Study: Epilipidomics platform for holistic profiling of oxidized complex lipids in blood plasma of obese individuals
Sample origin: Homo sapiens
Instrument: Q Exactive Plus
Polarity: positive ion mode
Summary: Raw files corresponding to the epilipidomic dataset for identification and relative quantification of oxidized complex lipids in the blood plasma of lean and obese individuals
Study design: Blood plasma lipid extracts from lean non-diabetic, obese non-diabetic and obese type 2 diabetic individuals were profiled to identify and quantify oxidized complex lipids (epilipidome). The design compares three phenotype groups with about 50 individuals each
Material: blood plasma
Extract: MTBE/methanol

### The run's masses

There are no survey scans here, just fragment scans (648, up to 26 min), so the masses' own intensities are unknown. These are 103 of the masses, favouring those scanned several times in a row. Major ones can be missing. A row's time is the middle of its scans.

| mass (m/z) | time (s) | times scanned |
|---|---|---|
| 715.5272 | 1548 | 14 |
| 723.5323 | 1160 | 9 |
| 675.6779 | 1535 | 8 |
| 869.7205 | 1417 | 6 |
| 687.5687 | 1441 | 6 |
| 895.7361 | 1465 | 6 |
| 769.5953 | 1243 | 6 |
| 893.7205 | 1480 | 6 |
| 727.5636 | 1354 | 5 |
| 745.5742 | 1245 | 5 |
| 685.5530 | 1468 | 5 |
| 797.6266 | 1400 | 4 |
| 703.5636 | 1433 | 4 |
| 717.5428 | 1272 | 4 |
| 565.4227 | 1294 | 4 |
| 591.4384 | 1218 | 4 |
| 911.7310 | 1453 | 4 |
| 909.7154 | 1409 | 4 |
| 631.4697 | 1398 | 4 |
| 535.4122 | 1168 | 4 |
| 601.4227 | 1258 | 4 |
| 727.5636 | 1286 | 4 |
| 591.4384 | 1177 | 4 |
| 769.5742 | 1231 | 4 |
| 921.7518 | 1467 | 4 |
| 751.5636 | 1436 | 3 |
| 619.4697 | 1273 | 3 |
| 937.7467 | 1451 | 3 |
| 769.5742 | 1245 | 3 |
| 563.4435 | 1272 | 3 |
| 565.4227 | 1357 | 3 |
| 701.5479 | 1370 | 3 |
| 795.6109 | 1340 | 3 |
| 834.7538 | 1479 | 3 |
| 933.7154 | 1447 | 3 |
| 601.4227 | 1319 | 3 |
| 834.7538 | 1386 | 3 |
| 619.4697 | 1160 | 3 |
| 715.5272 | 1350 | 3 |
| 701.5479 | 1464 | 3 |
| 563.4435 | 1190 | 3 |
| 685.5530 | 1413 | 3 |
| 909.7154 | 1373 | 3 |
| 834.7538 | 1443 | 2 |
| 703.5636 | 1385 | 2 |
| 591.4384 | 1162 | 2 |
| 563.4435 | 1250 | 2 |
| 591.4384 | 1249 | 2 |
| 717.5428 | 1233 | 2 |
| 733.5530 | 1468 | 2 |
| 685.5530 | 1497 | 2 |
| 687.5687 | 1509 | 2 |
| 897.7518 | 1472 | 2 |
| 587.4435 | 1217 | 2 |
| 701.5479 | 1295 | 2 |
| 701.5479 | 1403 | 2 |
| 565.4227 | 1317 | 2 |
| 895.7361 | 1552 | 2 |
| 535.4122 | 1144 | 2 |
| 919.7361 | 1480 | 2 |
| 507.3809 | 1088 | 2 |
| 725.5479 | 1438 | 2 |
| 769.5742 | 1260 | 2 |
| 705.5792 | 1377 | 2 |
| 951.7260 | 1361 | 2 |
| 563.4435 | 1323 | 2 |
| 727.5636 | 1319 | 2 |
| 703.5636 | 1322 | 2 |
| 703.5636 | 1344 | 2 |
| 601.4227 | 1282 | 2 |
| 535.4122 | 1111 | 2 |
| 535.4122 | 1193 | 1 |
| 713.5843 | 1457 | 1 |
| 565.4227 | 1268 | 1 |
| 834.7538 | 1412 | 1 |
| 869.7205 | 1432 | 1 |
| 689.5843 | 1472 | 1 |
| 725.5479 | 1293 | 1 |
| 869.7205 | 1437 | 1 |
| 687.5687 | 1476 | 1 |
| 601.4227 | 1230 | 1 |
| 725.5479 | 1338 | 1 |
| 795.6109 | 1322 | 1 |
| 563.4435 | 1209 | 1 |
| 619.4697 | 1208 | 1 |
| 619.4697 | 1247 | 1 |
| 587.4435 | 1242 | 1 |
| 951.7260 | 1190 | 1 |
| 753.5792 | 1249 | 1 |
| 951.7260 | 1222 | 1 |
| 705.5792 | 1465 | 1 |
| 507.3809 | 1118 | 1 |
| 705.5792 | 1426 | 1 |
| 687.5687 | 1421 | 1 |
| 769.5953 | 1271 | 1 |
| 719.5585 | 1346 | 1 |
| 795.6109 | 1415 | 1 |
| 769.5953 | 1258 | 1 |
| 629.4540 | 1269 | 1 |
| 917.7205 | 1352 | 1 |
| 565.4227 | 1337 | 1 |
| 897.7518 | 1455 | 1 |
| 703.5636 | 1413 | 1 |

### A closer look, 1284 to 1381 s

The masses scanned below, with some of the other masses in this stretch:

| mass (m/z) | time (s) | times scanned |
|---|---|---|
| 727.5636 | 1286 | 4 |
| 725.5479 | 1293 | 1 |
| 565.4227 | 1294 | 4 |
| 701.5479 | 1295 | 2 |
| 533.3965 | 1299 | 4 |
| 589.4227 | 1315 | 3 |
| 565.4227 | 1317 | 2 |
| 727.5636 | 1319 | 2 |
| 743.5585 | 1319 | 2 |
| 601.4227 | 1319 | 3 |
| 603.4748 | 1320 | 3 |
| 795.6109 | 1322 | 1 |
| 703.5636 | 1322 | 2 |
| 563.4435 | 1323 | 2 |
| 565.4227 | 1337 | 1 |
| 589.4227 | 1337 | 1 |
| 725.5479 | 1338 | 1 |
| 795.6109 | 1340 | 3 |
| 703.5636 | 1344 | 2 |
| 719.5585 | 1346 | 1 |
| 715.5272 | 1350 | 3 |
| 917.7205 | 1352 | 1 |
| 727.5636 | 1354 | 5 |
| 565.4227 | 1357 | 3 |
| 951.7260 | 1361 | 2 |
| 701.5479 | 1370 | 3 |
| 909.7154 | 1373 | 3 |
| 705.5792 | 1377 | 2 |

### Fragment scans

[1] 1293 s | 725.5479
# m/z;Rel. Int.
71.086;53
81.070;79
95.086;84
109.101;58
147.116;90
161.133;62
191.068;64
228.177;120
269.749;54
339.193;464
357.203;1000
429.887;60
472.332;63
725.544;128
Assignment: Low-mass fragments fit 109.101 C8H13+, 95.086 C7H11+, 81.070 C6H9+, 71.086 C5H11+. No formula scored well. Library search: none.

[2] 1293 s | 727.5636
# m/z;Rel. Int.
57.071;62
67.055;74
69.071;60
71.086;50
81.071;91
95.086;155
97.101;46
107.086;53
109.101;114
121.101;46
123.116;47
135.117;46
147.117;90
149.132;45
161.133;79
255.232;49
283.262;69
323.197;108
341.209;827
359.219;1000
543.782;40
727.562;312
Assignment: Fragments: 147.117 C11H15+, 109.101 C8H13+, 95.086 C7H11+, 81.071 C6H9+. Ion formula probably C47H76NaO4+.

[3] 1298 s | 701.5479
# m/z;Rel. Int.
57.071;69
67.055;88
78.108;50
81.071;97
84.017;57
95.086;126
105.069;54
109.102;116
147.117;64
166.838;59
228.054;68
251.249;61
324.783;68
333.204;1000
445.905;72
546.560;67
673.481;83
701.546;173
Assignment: Tentatively the lipid CE 18:3;O2 (C45H74O4, [M+Na]+).

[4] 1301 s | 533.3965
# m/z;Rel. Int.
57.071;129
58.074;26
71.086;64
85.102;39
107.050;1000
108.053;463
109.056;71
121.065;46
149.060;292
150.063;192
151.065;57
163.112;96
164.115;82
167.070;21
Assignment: Low-mass fragments fit 107.050 C7H7O+, 71.086 C5H11+. No formula scored well. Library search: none.

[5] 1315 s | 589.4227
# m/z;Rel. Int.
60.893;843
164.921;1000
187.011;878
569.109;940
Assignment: Ion formula probably C32H62O7P+. This scan alone may not settle the call.

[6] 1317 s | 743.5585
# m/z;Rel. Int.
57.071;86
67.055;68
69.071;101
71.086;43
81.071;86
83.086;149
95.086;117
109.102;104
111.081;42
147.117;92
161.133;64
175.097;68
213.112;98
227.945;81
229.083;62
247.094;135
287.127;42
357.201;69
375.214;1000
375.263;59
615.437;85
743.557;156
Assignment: Low-mass fragments fit 109.102 C8H13+, 95.086 C7H11+, 83.086 C6H11+, 81.071 C6H9+. No formula scored well. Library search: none.

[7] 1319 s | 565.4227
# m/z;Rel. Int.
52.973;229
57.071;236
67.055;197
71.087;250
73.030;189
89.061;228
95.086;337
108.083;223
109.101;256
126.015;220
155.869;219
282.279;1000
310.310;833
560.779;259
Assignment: Low-mass fragments fit 109.101 C8H13+, 95.086 C7H11+. No formula scored well. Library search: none.

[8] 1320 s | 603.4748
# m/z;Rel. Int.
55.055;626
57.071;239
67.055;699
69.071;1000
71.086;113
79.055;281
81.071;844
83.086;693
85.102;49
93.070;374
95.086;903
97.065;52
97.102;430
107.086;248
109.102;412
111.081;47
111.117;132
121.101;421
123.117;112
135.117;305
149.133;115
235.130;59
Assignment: Low-mass fragments fit 121.101 C9H13+, 97.102 C7H13+, 95.086 C7H11+, 83.086 C6H11+, 81.071 C6H9+. No formula scored well. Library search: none.

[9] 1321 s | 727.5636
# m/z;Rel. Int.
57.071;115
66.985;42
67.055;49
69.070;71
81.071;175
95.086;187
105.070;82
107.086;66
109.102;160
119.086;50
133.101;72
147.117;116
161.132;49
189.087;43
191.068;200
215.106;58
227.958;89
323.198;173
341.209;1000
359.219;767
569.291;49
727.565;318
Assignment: Ion formula probably C47H76NaO4+.

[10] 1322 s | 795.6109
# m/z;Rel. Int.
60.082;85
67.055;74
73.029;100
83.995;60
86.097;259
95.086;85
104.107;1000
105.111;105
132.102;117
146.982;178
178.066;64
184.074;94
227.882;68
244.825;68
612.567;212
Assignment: Low-mass fragments fit 132.102 C6H14NO2+, 104.107 C5H14NO+, 95.086 C7H11+, 86.097 C5H12N+, 67.055 C5H7+. Possible markers: 104.107 (choline). No formula scored well. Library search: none.

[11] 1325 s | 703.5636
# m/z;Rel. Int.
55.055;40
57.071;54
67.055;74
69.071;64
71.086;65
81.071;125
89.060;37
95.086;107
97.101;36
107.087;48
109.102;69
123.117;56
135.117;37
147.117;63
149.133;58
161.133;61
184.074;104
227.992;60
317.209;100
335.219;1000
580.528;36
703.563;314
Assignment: Ion formula probably C45H76NaO4+.

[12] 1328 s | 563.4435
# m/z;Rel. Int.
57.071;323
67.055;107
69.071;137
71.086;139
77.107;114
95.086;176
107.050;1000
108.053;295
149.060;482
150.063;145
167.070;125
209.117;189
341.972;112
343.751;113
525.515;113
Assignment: Low-mass fragments fit 107.050 C7H7O+, 95.086 C7H11+, 67.055 C5H7+. No formula scored well. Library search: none.

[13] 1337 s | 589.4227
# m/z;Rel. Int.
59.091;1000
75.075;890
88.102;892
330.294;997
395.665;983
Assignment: Ion formula probably C32H62O7P+. This scan alone may not settle the call.

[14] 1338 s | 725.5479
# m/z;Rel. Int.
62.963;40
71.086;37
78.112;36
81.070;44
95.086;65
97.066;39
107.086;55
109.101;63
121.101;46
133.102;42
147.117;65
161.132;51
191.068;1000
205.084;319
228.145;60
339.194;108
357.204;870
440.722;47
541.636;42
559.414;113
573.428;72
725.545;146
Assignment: Low-mass fragments fit 147.117 C11H15+, 109.101 C8H13+, 107.086 C8H11+, 95.086 C7H11+. No formula scored well. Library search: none.

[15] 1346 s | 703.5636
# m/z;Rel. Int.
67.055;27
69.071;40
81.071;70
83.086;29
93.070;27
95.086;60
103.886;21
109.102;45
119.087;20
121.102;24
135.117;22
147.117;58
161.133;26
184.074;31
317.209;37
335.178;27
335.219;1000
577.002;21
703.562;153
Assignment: Ion formula probably C45H76NaO4+.

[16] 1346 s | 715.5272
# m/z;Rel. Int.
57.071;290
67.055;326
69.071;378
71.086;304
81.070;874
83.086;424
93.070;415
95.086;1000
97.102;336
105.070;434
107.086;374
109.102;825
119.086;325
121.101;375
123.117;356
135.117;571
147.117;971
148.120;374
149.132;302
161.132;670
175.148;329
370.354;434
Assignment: Low-mass fragments fit 135.117 C10H15+, 109.102 C8H13+, 105.070 C8H9+, 95.086 C7H11+, 81.070 C6H9+. No formula scored well. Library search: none.

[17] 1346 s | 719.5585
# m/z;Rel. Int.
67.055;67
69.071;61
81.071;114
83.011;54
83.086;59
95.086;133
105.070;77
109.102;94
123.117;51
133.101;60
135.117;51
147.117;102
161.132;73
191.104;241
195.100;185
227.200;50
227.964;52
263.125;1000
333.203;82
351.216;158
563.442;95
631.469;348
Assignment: Assigned product ions: 351.216 C18H32NaO5+, 195.100 C9H16NaO3+. Ion formula probably C45H76NaO5+.

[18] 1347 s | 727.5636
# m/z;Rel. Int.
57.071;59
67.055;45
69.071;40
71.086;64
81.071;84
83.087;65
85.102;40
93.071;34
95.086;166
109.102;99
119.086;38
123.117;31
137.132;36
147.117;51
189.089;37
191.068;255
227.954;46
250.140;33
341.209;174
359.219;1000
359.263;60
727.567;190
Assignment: Fragments: 191.068 C9H12NaO3+, 95.086 C7H11+. Ion formula probably C47H76NaO4+.

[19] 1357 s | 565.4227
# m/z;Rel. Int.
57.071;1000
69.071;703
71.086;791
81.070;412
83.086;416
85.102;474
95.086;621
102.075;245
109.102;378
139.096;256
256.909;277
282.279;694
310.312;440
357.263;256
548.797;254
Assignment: Low-mass fragments fit 95.086 C7H11+, 85.102 C6H13+, 83.086 C6H11+, 71.086 C5H11+, 69.071 C5H9+. No formula scored well. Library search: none.

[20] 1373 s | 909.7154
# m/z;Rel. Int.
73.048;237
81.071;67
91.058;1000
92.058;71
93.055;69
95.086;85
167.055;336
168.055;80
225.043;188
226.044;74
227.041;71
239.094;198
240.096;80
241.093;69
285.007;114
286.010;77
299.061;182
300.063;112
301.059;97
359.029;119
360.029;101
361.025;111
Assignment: Low-mass fragments fit 95.086 C7H11+, 93.055 C3H9O3+, 81.071 C6H9+. No formula scored well. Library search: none.

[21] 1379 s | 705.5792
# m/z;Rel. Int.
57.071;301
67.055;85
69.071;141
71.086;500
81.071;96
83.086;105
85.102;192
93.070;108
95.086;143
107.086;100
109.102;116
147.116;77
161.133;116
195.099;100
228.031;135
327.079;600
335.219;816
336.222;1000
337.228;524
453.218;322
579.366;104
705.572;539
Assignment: Low-mass fragments fit 109.102 C8H13+, 95.086 C7H11+, 93.070 C7H9+, 85.102 C6H13+, 69.071 C5H9+. No formula scored well. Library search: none.

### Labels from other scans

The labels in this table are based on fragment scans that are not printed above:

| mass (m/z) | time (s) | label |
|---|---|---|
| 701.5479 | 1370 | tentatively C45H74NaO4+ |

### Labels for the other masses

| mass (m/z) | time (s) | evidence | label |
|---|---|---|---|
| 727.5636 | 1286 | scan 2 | tentatively C47H76NaO4+ |
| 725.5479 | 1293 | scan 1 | not assigned |
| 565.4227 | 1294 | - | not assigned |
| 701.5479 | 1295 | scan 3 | tentatively CE 18:3;O2, C45H74O4 [M+Na]+ |
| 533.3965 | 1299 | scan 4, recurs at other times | not assigned (perhaps background, or a peak's tail) |
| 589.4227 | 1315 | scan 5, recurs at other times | tentatively C32H62O7P+ (perhaps background, or a peak's tail) |
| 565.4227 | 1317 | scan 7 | not assigned |
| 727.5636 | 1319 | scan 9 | tentatively C47H76NaO4+ |
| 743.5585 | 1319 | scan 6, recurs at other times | not assigned (perhaps background, or a peak's tail) |
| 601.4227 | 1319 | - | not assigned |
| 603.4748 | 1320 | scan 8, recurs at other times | not assigned (perhaps background, or a peak's tail) |
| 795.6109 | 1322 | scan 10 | not assigned |
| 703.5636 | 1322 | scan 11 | tentatively C45H76NaO4+ |
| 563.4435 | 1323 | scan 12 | not assigned |
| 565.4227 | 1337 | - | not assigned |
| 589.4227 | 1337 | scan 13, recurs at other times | tentatively C32H62O7P+ (perhaps background, or a peak's tail) |
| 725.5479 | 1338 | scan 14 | not assigned |
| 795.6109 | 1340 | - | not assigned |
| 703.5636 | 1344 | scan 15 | tentatively C45H76NaO4+ |
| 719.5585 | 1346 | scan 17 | tentatively C45H76NaO5+ |
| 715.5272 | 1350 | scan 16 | not assigned |
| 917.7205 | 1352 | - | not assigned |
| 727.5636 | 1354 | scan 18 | tentatively C47H76NaO4+ |
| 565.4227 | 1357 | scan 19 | not assigned |
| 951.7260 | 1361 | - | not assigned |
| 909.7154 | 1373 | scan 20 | not assigned |
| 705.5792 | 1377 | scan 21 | not assigned |